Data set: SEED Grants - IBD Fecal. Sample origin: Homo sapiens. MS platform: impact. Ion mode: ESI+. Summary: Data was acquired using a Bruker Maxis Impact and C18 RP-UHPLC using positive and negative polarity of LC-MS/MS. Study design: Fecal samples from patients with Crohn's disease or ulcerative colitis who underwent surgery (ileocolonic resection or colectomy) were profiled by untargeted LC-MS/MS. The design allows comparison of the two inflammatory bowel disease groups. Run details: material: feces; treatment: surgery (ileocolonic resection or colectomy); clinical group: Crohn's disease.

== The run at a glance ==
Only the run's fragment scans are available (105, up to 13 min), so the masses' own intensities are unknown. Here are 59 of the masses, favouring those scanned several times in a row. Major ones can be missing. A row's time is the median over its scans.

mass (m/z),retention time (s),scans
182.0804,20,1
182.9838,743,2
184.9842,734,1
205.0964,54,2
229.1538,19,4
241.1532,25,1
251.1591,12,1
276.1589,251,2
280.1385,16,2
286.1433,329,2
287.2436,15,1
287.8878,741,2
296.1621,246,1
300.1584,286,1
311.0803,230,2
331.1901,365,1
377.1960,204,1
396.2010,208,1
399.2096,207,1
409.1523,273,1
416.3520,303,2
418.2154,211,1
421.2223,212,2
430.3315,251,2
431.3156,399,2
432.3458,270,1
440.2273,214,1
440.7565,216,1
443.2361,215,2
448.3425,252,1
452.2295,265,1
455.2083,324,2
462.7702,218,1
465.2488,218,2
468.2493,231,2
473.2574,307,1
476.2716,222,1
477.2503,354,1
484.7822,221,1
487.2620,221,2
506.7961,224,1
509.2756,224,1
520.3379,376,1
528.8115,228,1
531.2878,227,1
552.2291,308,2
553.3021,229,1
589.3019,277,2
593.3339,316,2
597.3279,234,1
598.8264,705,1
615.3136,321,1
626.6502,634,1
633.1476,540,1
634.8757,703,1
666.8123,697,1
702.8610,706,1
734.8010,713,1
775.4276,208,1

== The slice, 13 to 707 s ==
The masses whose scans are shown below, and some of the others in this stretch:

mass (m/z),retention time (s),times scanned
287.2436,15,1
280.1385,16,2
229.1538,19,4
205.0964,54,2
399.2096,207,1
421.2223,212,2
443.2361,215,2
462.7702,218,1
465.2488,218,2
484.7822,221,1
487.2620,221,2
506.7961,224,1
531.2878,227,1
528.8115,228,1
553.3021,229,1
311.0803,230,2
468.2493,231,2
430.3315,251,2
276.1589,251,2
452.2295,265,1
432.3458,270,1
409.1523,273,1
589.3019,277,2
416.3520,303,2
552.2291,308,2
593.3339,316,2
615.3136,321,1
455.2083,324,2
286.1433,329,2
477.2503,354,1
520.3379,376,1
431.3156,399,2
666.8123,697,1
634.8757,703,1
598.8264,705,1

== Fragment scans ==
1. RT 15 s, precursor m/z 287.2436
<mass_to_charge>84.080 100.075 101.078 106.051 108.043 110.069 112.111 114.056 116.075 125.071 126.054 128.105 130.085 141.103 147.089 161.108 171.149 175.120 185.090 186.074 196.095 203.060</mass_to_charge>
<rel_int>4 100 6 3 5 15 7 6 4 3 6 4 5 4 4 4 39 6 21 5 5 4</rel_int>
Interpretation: Tentatively N1,N12-Diacetylspermine, CC(=O)NCCCNCCCCNCCCNC(C)=O (C14H30N4O2, [M+H]+).
Structure candidates for C14H30N4O2 [M+H]+, most likely first: N1,N12-Diacetylspermine, CC(=O)NCCCNCCCCNCCCNC(C)=O (0.63); something else (0.37)
Peak formulas, by exact mass: 84.080 C5H10N+; 100.075 C5H10NO+ loss of C9H21N3O; 108.043 C6H6NO+; 110.069 C5H8N3+; 112.111 C7H14N+ loss of C7H17N3O2; 126.054 C6H8NO2+; 128.105 C7H14NO+ loss of C7H17N3O; 130.085 C6H12NO2+ loss of C8H19N3; 171.149 C9H19N2O+ loss of C5H12N2O

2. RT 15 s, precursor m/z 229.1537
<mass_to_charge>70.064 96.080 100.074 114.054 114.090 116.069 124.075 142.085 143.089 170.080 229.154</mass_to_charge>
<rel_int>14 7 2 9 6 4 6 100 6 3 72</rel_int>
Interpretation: Tentatively Tmap, CC(C(=O)N1CCCC1C(=O)[O-])[N+](C)(C)C (C11H21N2O3, [M]+).
Structure candidates, most likely first: Tmap, CC(C(=O)N1CCCC1C(=O)[O-])[N+](C)(C)C as [M]+ (0.69); C[N+](C)(C)CCC(=O)N1CCCC1C(=O)O as [M]+ (in silico) (0.03); something else (0.28)
Peak formulas, by exact mass: 70.064 C4H8N+ loss of C7H13NO3; 96.080 C6H10N+ loss of C5H11NO3; 114.054 C5H8NO2+ loss of C6H13NO; 114.090 C6H12NO+ loss of C5H9NO2; 124.075 C7H10NO+ loss of C4H11NO2; 142.085 C7H12NO2+ loss of C4H9NO; 229.154 C11H21N2O3+ (precursor)

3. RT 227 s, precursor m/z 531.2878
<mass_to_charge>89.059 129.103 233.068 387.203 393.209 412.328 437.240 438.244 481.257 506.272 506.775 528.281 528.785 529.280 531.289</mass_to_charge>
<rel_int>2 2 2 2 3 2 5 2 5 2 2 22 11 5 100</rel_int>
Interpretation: Low-mass fragments fit 129.103 C6H13N2O+, 89.059 C4H9O2+. No formula scored well. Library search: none.

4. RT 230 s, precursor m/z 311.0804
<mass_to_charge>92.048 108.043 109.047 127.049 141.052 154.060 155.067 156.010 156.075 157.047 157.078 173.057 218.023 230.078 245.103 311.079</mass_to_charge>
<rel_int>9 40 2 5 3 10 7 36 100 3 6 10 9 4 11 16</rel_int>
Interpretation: Likely Sulfadimethoxine, COc1cc(NS(=O)(=O)c2ccc(N)cc2)nc(OC)n1 (C12H14N4O4S, [M+H]+). Likely class: Benzene and substituted derivatives.
Structure candidates for C12H14N4O4S [M+H]+, most likely first: Sulfadimethoxine, COc1cc(NS(=O)(=O)c2ccc(N)cc2)nc(OC)n1 (0.79); sulphamoprine, COc1cc(OC)nc(NS(=O)(=O)c2ccc(N)cc2)n1 (0.09); Sulfadoxine, COc1ncnc(NS(=O)(=O)c2ccc(N)cc2)c1OC (0.05); something else (0.07)
Peak formulas, by exact mass: 92.048 C6H6N+ (piece *c1ccc(N)cc1); 108.043 C6H6NO+; 127.049 C5H7N2O2+ loss of C7H8N2O2S; 154.060 C6H8N3O2+ (piece *Nc1cc(OC)nc(OC)n1); 156.010 C6H6NO2S+ (piece *S(=O)(=O)c1ccc(N)cc1); 156.075 C6H10N3O2+ (piece *Nc1cc(OC)nc(OC)n1); 218.023 C6H8N3O4S+ (piece *S(=O)(=O)Nc1cc(OC)nc(OC)n1); 245.103 C12H13N4O2+ loss of H2O2S; 311.079 C12H15N4O4S+ (precursor)

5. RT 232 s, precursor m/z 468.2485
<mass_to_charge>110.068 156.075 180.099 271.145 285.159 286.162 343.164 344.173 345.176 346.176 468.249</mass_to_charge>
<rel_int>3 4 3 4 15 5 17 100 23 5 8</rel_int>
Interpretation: Ion formula probably C26H34N3O5+. Possibly formed in the source.
Peak formulas, by exact mass: 271.145 C21H19+ loss of C5H15N3O5; 343.164 C19H23N2O4+ loss of C7H11NO; 468.249 C26H34N3O5+ (precursor)

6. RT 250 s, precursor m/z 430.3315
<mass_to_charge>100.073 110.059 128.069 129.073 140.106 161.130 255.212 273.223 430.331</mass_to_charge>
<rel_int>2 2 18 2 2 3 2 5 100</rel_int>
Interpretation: Ion C27H44NO3+, likely [M+H]+ of C27H43NO3; structure open. Likely class: Steroids and steroid derivatives.
Peak formulas, by exact mass: 110.059 C6H8NO+; 128.069 C6H10NO2+; 140.106 C8H14NO+; 161.130 C12H17+; 430.331 C27H44NO3+ (precursor)

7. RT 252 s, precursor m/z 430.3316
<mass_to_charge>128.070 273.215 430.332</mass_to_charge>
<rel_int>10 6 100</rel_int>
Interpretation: Composition C27H44NO3+; not identified further. A better scan would help confirm this.
Peak formulas, by exact mass: 128.070 C6H10NO2+; 430.332 C27H44NO3+ (precursor)

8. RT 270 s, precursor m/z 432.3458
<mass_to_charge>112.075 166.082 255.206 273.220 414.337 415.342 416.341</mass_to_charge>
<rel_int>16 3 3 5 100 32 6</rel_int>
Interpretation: [M+H]+ of C27H45NO3; a weak lead is CC1CNC2C(C)C3C(CC4C5CCC6CC(O)CCC6(C)C5CCC43C)OC2(O)C1 or something close to it. Likely class: Steroids and steroid derivatives.
Structure candidates for C27H45NO3 [M+H]+, most likely first: CC1CNC2C(C)C3C(CC4C5CCC6CC(O)CCC6(C)C5CCC43C)OC2(O)C1 (0.35); CC1CNC2(CC1O)OC1CC3C4CCC5CC(O)CCC5(C)C4CCC3(C)C1C2C (0.06); Peimine, CC1CCC2N(C1)CC1C3CC4C(CC(O)C5CC(O)CCC54C)C3CCC1C2(C)O (0.03); something else (0.56)
Peak formulas, by exact mass: 112.075 C6H10NO+; 273.220 C19H29O+ loss of C8H17NO2; 414.337 C27H44NO2+ loss of H2O

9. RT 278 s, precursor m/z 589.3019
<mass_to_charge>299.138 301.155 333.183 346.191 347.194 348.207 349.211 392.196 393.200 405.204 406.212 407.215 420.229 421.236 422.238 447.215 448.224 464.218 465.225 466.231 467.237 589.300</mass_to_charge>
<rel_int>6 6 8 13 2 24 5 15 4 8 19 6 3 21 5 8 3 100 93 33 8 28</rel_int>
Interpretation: Ion C33H41N4O6+, likely [M+H]+ of C33H40N4O6; structure open. Likely class: Tetrapyrroles and derivatives.
Structure candidates for C33H40N4O6 [M+H]+, most likely first: CC=C1C(=CC2=NC(=Cc3[nH]c(CC4NC(=O)C(CC)=C4C)c(C)c3CCC(=O)O)C(CCC(=O)O)=C2C)NC(=O)C1C (in silico) (0.13); something else (0.87)
Peak formulas, by exact mass: 299.138 C17H19N2O3+; 301.155 C22H21O+; 333.183 C23H25O2+; 346.191 C22H24N3O+; 348.207 C22H26N3O+; 405.204 C26H29O4+ loss of C7H12N4O2; 447.215 C28H31O5+ loss of C5H10N4O; 465.225 C28H33O6+ loss of C5H8N4; 589.300 C33H41N4O6+ (precursor)

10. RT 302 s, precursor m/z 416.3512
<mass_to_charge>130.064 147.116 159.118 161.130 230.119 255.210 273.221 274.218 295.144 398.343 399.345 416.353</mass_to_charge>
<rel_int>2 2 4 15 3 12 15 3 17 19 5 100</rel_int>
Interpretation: Low-mass fragments fit 147.116 C11H15+, 130.064 C9H8N+. No formula scored well. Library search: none.

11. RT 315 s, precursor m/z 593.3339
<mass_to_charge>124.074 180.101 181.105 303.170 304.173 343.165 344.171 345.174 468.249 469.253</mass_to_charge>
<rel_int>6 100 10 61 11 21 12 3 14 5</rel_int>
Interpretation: Tentatively Urobilinogen, CCC1=C(C)C(Cc2[nH]c(Cc3[nH]c(CC4NC(=O)C(C)=C4CC)c(C)c3CCC(=O)O)c(CCC(=O)O)c2C)NC1=O (C33H44N4O6, [M+H]+). Likely class: Tetrapyrroles and derivatives.
Structure candidates for C33H44N4O6 [M+H]+, most likely first: Urobilinogen, CCC1=C(C)C(Cc2[nH]c(Cc3[nH]c(CC4NC(=O)C(C)=C4CC)c(C)c3CCC(=O)O)c(CCC(=O)O)c2C)NC1=O (0.69); CCC1=C(C)C(Cc2[nH]c(Cc3[nH]c(CC4NC(=O)C(CC)=C4C)c(C)c3CCC(=O)O)c(CCC(=O)O)c2C)NC1=O (0.06); something else (0.25)
Peak formulas, by exact mass: 180.101 C10H14NO2+

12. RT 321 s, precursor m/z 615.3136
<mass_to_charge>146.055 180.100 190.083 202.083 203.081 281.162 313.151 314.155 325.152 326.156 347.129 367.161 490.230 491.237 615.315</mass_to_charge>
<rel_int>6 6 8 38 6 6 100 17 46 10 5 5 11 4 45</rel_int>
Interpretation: Comes out with scan 11, and together they fit one molecule, C33H44N4O6, as [M+H]+ there and [M+Na]+ here. Likely Urobilinogen, CCC1=C(C)C(Cc2[nH]c(Cc3[nH]c(CC4NC(=O)C(C)=C4CC)c(C)c3CCC(=O)O)c(CCC(=O)O)c2C)NC1=O (C33H44N4O6, [M+Na]+). Likely class: Tetrapyrroles and derivatives.
Structure candidates for C33H44N4O6 [M+Na]+, most likely first: Urobilinogen, CCC1=C(C)C(Cc2[nH]c(Cc3[nH]c(CC4NC(=O)C(C)=C4CC)c(C)c3CCC(=O)O)c(CCC(=O)O)c2C)NC1=O (0.72); CCC1=C(C)C(Cc2[nH]c(Cc3[nH]c(CC4NC(=O)C(CC)=C4C)c(C)c3CCC(=O)O)c(CCC(=O)O)c2C)NC1=O (0.08); something else (0.20)
Peak formulas, by exact mass: 180.100 C10H14NO2+; 347.129 C14H20N4NaO5+; 615.315 C33H44N4NaO6+ (precursor)

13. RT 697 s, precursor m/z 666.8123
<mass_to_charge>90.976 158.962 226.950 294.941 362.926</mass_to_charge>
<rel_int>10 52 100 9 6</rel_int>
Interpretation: Reads as inorganic or metal-containing ion.

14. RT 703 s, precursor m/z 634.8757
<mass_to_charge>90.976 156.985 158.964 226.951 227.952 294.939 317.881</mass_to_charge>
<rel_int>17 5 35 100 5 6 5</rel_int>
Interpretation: Reads as salt cluster ion.

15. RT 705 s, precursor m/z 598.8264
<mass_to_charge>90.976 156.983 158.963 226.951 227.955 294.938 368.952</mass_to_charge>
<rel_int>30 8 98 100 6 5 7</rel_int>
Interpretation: Reads as inorganic or metal-containing ion.

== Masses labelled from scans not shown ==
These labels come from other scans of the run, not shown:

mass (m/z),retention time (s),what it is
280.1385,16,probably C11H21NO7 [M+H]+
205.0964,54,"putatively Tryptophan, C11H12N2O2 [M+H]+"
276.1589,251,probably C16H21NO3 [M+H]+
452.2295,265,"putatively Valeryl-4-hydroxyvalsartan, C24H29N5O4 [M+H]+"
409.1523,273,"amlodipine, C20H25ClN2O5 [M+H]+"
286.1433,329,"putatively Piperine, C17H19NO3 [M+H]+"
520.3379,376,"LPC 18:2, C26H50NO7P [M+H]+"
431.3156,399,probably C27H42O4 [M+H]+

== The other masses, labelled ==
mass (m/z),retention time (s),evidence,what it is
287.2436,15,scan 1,"tentatively N1,N12-Diacetylspermine, C14H30N4O2 [M+H]+"
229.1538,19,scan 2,"tentatively Tmap, C11H21N2O3 [M]+"
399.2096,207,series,"likely a PEG-type polymer or detergent, in a series 44.026 Da apart in neutral mass"
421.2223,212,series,"likely a PEG-type polymer or detergent, in a series 44.026 Da apart in neutral mass"
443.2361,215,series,"likely a PEG-type polymer or detergent, in a series 44.026 Da apart in neutral mass"
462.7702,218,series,"likely a PEG-type polymer or detergent, in a series 44.026 Da apart in neutral mass"
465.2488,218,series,"likely a PEG-type polymer or detergent, in a series 44.026 Da apart in neutral mass"
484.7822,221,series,"likely a PEG-type polymer or detergent, in a series 44.026 Da apart in neutral mass"
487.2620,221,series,"likely a PEG-type polymer or detergent, in a series 44.026 Da apart in neutral mass"
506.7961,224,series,"likely a PEG-type polymer or detergent, in a series 44.026 Da apart in neutral mass"
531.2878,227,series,"likely a PEG-type polymer or detergent, in a series 44.026 Da apart in neutral mass"
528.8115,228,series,"likely a PEG-type polymer or detergent, in a series 44.026 Da apart in neutral mass"
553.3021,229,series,"likely a PEG-type polymer or detergent, in a series 44.026 Da apart in neutral mass"
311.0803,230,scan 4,"likely Sulfadimethoxine, C12H14N4O4S [M+H]+, often an added standard"
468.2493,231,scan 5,tentatively C26H34N3O5+
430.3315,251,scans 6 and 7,probably C27H43NO3 [M+H]+
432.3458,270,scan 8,"tentatively CC1CNC2C(C)C3C(CC4C5CCC6CC(O)CCC6(C)C5CCC43C)OC2(O)C1 or an isomer, C27H45NO3 [M+H]+"
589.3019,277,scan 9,probably C33H40N4O6 [M+H]+
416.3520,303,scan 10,no label
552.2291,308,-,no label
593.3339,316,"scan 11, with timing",probably [M+H]+ of the molecule that gives 615.3136 (likely Urobilinogen)
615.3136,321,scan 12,"likely Urobilinogen, C33H44N4O6 [M+Na]+"
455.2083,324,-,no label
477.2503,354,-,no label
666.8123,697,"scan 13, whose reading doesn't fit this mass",no label
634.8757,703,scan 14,probably a salt cluster ion
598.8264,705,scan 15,probably an inorganic or metal-containing ion

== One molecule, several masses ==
- At 321 s, 2 masses probably come from one molecule, likely Urobilinogen (C33H44N4O6): 615.3136 [M+Na]+ and 593.3339 [M+H]+.